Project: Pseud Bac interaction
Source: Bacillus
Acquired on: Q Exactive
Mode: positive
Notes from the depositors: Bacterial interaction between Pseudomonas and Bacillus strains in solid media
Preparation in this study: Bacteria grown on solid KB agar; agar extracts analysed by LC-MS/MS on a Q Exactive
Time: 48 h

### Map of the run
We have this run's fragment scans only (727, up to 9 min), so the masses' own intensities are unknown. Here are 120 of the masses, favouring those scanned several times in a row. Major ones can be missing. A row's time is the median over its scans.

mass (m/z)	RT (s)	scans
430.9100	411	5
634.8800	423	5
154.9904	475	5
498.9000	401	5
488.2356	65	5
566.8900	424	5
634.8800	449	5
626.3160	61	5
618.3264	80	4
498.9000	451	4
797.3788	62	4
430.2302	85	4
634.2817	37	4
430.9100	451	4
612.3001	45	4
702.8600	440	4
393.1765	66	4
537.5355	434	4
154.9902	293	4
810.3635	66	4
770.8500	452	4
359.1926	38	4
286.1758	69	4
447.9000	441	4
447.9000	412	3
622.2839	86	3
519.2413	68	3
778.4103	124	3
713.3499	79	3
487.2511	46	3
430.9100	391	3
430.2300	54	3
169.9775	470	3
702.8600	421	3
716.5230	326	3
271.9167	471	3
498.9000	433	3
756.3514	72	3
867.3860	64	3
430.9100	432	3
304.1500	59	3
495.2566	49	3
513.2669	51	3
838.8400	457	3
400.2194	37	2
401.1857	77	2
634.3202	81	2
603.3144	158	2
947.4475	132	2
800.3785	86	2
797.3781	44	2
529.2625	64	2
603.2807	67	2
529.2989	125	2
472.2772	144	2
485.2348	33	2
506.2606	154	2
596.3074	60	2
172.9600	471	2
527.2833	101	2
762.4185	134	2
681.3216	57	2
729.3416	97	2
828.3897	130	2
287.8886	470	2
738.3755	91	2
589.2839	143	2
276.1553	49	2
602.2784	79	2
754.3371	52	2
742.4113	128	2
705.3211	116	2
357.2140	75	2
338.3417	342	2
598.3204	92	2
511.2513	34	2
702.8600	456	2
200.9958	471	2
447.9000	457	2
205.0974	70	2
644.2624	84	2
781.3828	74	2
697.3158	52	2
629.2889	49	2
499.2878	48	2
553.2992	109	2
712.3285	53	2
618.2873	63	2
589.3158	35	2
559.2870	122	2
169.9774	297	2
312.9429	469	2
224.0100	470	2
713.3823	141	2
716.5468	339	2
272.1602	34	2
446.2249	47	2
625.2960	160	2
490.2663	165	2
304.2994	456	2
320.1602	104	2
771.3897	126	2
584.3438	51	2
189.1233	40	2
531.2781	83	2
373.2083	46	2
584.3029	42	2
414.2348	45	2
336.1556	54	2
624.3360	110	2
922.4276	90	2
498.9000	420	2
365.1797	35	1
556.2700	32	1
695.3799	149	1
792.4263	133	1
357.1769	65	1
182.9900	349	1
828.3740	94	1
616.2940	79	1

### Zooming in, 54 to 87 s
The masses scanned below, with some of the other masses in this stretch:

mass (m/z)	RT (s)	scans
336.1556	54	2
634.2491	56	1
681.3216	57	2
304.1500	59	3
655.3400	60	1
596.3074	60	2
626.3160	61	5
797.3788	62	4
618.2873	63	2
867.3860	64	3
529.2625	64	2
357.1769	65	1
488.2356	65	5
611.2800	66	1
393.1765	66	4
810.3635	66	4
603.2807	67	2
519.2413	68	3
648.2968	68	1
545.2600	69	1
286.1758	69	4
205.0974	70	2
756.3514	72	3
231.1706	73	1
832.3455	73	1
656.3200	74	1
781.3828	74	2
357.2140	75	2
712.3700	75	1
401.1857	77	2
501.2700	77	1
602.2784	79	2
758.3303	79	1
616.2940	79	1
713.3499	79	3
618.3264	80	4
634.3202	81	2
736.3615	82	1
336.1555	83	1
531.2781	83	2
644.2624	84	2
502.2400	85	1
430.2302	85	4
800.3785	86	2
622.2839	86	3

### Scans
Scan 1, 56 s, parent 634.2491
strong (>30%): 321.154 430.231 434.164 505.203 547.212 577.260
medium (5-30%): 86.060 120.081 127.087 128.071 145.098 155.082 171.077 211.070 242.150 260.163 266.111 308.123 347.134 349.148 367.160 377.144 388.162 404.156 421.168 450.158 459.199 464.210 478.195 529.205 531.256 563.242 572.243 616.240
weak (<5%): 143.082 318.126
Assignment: By mass alone: 145.098 C6H13N2O2+, 86.060 C4H8NO+.

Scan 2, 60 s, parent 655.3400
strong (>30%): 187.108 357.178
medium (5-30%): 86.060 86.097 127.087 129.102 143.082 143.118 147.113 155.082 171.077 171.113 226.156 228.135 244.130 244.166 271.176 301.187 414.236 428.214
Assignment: Tentative composition C28H47N8O10+. (p = 0.58).
Peak formulas, by exact mass: 86.060 C4H8NO+; 86.097 C5H12N+; 129.102 C6H13N2O+; 143.082 C6H11N2O2+; 143.118 C7H15N2O+; 147.113 C6H15N2O2+; 171.077 C7H11N2O3+; 171.113 C8H15N2O2+; 187.108 C8H15N2O3+; 226.156 C11H20N3O2+; 228.135 C10H18N3O3+; 244.166 C11H22N3O3+; 271.176 C12H23N4O3+; 301.187 C13H25N4O4+; 428.214 C18H30N5O7+

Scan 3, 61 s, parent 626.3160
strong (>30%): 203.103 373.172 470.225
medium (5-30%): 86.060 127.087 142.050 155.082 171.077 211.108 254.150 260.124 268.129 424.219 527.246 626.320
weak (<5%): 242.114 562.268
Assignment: C27H44N7O10+; most likely C27H43N7O10 as [M+H]+. No structure assigned. (p = 0.86). Class: Polypeptides.
Chance of each structure for C27H43N7O10 [M+H]+: CC(C)C(N)C(=O)NCC(=O)N1CCCC1C(=O)N1CC(O)CC1C(=O)NCC(=O)N1CCCC1C(=O)NC(CO)C(=O)O (in silico) (0.18); not listed (0.82)
Peak formulas, by exact mass: 86.060 C4H8NO+; 142.050 C6H8NO3+; 171.077 C7H11N2O3+; 203.103 C8H15N2O4+; 211.108 C10H15N2O3+; 242.114 C10H16N3O4+; 254.150 C12H20N3O3+; 260.124 C10H18N3O5+; 268.129 C12H18N3O4+; 373.172 C15H25N4O7+; 424.219 C19H30N5O6+; 470.225 C20H32N5O8+ (C7H12N2O2 lost); 527.246 C22H35N6O9+ (C5H9NO lost); 626.320 C27H44N7O10+ precursor

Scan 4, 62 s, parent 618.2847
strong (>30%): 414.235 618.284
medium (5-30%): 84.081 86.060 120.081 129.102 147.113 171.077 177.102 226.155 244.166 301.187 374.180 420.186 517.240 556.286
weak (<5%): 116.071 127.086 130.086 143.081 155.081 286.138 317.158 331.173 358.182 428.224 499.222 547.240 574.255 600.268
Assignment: C26H41N7NaO9+; most likely C26H41N7O9 as [M+Na]+. No structure assigned. (p = 0.90). Class: Polypeptides. Another ion of the same compound would help confirm this.
Peak formulas, by exact mass: 84.081 C5H10N+; 86.060 C4H8NO+; 116.071 C5H10NO2+; 120.081 C8H10N+; 129.102 C6H13N2O+; 130.086 C6H12NO2+; 143.081 C6H11N2O2+; 147.113 C6H15N2O2+; 171.077 C7H11N2O3+; 177.102 C10H13N2O+; 226.155 C11H20N3O2+; 244.166 C11H22N3O3+; 286.138 C10H21N3NaO5+; 301.187 C13H25N4O4+; 420.186 C17H27N5NaO6+ (C9H14N2O3 lost); 428.224 C15H31N7NaO6+ (C11H10O3 lost); 556.286 C25H39N7NaO6+ (CH2O3 lost); 618.284 C26H41N7NaO9+ precursor

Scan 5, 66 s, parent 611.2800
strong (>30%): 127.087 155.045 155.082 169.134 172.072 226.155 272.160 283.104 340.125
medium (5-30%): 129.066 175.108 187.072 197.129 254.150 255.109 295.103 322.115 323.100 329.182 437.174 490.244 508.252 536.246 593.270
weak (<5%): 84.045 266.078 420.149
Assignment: C25H39N8O10+; most likely C25H38N8O10 as [M+H]+. No structure assigned. (p = 0.80).
Peak formulas, by exact mass: 84.045 C4H6NO+; 129.066 C5H9N2O2+; 155.045 C6H7N2O3+; 169.134 C9H17N2O+; 172.072 C6H10N3O3+; 175.108 C7H15N2O3+; 197.129 C10H17N2O2+; 226.155 C11H20N3O2+; 254.150 C12H20N3O3+; 272.160 C12H22N3O4+; 283.104 C11H15N4O5+; 322.115 C13H16N5O5+; 340.125 C13H18N5O6+; 437.174 C13H25N8O9+ (C12H14O lost); 508.252 C22H34N7O7+ (C3H5NO3 lost); 536.246 C23H34N7O8+ (C2H5NO2 lost); 593.270 C25H37N8O9+ (H2O lost)

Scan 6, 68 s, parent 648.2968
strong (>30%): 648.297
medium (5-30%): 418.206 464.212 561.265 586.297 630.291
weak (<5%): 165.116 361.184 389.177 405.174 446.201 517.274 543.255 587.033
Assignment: Tentative composition C27H43N7NaO10+. (p = 0.66).
Peak formulas, by exact mass: 464.212 C19H31N5NaO7+ (C8H12N2O3 lost); 561.265 C24H38N6NaO8+ (C3H5NO2 lost); 586.297 C26H41N7NaO7+ (CH2O3 lost); 648.297 C27H43N7NaO10+ precursor

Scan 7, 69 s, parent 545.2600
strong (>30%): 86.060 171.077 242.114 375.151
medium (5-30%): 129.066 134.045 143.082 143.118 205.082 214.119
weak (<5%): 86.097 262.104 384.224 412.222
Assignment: By mass alone: 171.077 C7H11N2O3+, 143.118 C7H15N2O+, 143.082 C6H11N2O2+, 129.066 C5H9N2O2+, 86.060 C4H8NO+.

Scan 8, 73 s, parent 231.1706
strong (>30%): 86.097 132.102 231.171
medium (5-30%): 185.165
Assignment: C11H23N2O3+; most likely C11H22N2O3 as [M+H]+. No structure assigned. (p = 0.99). Class: Carboxylic acids and derivatives.
Chance of each structure for C11H22N2O3 [M+H]+: Valylleucine, CC(C)CC(NC(=O)C(N)C(C)C)C(=O)O (0.25); ValylIsoleucine, CCC(C)C(NC(=O)C(N)C(C)C)C(=O)O (0.11); Leucylvaline, CC(C)CC(N)C(=O)NC(C(=O)O)C(C)C (0.04); not listed (0.60)
Peak formulas, by exact mass: 86.097 C5H12N+ (C6H11NO3 lost); 132.102 C6H14NO2+ (C5H9NO lost); 185.165 C10H21N2O+ (CH2O2 lost); 231.171 C11H23N2O3+ precursor

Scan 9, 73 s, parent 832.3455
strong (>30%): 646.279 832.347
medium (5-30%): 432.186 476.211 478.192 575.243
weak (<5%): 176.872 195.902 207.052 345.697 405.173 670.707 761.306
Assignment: C34H51N9NaO14+; most likely C34H51N9O14 as [M+Na]+. No structure assigned. Another ion of the same compound would help confirm this. (p = 0.70).
Peak formulas, by exact mass: 207.052 C11H8N2NaO+; 761.306 C31H46N8NaO13+ (C3H5NO lost); 832.347 C34H51N9NaO14+ precursor

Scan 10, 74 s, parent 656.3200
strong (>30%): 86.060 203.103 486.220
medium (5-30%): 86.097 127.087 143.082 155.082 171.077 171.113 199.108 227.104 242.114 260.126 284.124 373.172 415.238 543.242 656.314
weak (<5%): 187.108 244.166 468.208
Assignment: By mass alone: 171.113 C8H15N2O2+, 171.077 C7H11N2O3+, 143.082 C6H11N2O2+, 86.097 C5H12N+, 86.060 C4H8NO+.

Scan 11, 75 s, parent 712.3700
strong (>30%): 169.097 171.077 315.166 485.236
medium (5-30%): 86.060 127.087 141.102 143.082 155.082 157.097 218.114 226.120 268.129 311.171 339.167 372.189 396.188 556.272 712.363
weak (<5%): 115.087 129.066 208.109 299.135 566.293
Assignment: By mass alone: 171.077 C7H11N2O3+, 169.097 C8H13N2O2+, 157.097 C7H13N2O2+, 143.082 C6H11N2O2+, 141.102 C7H13N2O+, 86.060 C4H8NO+.

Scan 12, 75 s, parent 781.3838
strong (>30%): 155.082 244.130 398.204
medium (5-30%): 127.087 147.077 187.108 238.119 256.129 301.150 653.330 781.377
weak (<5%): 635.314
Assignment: By mass alone: 147.077 C5H11N2O3+.

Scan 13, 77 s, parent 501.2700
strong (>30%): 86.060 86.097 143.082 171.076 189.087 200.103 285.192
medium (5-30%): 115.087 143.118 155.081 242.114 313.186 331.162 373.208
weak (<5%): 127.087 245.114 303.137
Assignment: By mass alone: 171.076 C7H11N2O3+, 143.118 C7H15N2O+, 143.082 C6H11N2O2+, 115.087 C5H11N2O+, 86.097 C5H12N+, 86.060 C4H8NO+. Possible markers: 86.097 (leucine or isoleucine immonium).

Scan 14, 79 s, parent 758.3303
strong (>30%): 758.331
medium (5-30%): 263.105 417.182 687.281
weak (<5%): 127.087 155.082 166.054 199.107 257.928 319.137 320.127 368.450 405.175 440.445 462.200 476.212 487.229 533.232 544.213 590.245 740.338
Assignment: Not annotated.

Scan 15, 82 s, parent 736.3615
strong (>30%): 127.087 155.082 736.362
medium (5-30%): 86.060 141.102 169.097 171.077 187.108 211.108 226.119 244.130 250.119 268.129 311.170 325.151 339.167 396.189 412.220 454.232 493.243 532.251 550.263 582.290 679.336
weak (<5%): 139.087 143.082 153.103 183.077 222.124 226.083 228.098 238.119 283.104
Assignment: C32H50N9O11+; most likely C32H49N9O11 as [M+H]+. No structure assigned. (p = 0.78).
Chance of each structure for C32H49N9O11 [M+H]+: CC(NC(=O)C1CCCN1C(=O)CNC(=O)C(C)NC(=O)C1CCCN1C(=O)CNC(=O)C1CC(O)CN1C(=O)C1CCCN1C(=O)CN)C(=O)O (in silico) (0.16); not listed (0.84)
Peak formulas, by exact mass: 86.060 C4H8NO+; 139.087 C7H11N2O+; 141.102 C7H13N2O+; 143.082 C6H11N2O2+; 153.103 C8H13N2O+; 169.097 C8H13N2O2+; 171.077 C7H11N2O3+; 183.077 C8H11N2O3+; 187.108 C8H15N2O3+; 211.108 C10H15N2O3+; 222.124 C11H16N3O2+; 226.083 C10H8N7+; 226.119 C10H16N3O3+; 238.119 C11H16N3O3+; 244.130 C10H18N3O4+; 250.119 C12H16N3O3+; 268.129 C12H18N3O4+; 283.104 C11H15N4O5+; 311.170 C13H27O8+; 325.151 C14H21N4O5+; 454.232 C21H28N9O3+; 736.362 C32H50N9O11+ precursor

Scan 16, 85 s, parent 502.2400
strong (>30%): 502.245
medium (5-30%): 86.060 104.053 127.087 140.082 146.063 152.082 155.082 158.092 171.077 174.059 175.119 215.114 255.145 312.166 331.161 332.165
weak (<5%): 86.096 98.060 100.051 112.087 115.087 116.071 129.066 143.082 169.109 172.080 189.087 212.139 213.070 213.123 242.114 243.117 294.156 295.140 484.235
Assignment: By mass alone: 171.077 C7H11N2O3+, 169.109 C7H13N4O+, 158.092 C6H12N3O2+, 152.082 C7H10N3O+, 143.082 C6H11N2O2+, 140.082 C6H10N3O+, 129.066 C5H9N2O2+, 116.071 C5H10NO2+, 115.087 C5H11N2O+, 112.087 C5H10N3+, 100.051 C3H6N3O+, 98.060 C5H8NO+, 86.096 C5H12N+, 86.060 C4H8NO+.

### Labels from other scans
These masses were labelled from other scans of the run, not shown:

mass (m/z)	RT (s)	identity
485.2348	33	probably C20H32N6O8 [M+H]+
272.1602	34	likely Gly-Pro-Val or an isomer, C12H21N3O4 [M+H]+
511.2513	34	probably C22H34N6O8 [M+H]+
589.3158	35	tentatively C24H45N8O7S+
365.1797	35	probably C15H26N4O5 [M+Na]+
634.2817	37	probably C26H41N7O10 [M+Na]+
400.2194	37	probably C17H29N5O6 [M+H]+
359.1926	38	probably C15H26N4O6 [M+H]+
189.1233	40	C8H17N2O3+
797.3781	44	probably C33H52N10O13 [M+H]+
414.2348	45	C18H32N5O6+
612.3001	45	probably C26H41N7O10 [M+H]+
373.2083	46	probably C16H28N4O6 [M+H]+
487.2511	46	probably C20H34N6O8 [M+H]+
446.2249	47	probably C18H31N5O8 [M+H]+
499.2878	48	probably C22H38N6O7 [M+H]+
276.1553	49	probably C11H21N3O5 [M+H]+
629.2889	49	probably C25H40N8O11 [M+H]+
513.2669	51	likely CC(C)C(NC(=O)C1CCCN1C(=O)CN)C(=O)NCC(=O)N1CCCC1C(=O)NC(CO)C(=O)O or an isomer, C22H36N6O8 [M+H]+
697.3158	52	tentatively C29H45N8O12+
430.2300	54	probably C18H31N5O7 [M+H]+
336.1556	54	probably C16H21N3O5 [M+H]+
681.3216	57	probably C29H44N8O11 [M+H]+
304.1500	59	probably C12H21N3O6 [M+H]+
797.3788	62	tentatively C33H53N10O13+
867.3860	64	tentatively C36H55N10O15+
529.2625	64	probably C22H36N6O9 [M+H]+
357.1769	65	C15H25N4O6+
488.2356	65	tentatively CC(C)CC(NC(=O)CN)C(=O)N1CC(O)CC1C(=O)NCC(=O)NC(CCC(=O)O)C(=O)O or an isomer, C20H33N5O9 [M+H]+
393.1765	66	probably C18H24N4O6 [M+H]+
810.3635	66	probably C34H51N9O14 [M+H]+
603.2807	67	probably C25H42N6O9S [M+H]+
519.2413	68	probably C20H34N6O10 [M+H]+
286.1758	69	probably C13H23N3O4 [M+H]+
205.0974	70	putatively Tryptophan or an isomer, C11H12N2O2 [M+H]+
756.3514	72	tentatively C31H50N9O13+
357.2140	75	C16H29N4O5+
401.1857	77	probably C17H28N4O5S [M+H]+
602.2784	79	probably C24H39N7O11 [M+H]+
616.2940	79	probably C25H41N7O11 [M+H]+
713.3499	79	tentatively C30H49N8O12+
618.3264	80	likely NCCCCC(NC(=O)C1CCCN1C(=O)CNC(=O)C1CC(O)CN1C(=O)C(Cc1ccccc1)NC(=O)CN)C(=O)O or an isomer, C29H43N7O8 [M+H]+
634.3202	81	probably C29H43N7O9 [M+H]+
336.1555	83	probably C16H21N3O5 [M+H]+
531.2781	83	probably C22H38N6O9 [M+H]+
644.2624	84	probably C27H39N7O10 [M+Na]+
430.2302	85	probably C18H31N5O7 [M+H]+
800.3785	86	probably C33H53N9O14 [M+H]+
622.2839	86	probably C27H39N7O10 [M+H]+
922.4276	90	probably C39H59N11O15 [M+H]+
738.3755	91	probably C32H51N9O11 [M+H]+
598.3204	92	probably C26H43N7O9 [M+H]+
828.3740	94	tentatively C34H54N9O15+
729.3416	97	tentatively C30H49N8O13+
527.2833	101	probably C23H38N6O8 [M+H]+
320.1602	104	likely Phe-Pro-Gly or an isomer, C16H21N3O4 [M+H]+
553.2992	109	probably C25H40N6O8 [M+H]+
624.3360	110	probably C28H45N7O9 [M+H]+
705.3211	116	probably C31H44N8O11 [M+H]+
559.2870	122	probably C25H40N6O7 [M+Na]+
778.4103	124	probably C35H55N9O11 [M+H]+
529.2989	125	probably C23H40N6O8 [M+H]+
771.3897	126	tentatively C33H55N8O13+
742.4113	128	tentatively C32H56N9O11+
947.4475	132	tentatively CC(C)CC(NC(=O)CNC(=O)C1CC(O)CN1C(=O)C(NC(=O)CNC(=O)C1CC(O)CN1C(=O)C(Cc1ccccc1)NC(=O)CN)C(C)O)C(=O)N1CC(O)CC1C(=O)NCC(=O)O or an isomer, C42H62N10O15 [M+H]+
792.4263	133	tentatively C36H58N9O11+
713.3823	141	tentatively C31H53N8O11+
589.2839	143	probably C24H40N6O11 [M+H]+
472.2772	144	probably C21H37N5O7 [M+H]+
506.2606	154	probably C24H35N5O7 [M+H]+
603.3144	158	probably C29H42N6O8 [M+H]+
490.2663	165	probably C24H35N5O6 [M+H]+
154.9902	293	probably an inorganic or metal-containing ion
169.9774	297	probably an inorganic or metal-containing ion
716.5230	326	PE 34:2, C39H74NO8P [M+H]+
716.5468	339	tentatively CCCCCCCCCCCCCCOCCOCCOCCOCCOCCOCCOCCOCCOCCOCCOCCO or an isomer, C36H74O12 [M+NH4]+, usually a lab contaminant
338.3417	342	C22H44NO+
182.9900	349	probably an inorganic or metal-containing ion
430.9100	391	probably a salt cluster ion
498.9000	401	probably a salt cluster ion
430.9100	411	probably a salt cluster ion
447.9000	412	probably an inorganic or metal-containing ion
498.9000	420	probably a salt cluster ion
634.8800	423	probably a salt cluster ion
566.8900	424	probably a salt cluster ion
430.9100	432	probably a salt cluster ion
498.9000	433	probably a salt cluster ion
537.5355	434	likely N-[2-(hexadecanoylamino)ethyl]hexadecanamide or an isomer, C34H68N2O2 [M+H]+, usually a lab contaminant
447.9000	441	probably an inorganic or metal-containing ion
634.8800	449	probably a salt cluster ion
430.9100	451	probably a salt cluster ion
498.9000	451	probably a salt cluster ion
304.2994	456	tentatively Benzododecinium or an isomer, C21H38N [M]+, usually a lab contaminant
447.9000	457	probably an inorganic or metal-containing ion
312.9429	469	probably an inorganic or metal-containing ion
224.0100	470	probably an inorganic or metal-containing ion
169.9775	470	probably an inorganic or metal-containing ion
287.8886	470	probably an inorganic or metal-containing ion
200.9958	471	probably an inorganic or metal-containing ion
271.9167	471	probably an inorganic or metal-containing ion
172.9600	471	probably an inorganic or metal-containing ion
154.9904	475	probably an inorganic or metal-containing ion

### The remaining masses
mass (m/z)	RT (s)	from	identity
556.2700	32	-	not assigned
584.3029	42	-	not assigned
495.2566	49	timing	probably [M+H-H2O]+ of the molecule that gives 513.2669 (C22H36N6O8)
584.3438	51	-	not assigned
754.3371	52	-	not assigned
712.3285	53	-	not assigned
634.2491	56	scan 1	not assigned
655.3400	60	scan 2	tentatively C28H47N8O10+
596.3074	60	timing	probably [M+H]+ of the molecule that gives 618.2873 (C26H41N7O9)
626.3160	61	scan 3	probably C27H43N7O10 [M+H]+
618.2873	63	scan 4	probably C26H41N7O9 [M+Na]+
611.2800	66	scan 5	probably C25H38N8O10 [M+H]+
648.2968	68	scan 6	tentatively C27H43N7NaO10+
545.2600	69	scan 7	not assigned
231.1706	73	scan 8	probably C11H22N2O3 [M+H]+
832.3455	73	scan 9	probably C34H51N9O14 [M+Na]+
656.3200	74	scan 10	not assigned
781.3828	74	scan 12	not assigned
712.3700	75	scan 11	not assigned
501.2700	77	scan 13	not assigned
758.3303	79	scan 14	not assigned
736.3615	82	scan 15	probably C32H49N9O11 [M+H]+
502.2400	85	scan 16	not assigned
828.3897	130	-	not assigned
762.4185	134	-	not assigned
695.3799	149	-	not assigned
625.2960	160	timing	probably [M+Na]+ of the molecule that gives 603.3144 (C29H42N6O8)
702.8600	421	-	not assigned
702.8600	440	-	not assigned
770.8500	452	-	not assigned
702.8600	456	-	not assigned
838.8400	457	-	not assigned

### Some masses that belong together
- At 51 s, 2 masses probably come from one molecule, likely CC(C)C(NC(=O)C1CCCN1C(=O)CN)C(=O)NCC(=O)N1CCCC1C(=O)NC(CO)C(=O)O or an isomer (C22H36N6O8): 513.2669 [M+H]+ and 495.2566 [M+H-H2O]+.
- At 63 s, 2 masses probably come from one molecule, C26H41N7O9: 618.2873 [M+Na]+ and 596.3074 [M+H]+.
- At 158 s, 2 masses probably come from one molecule, C29H42N6O8: 603.3144 [M+H]+ and 625.2960 [M+Na]+.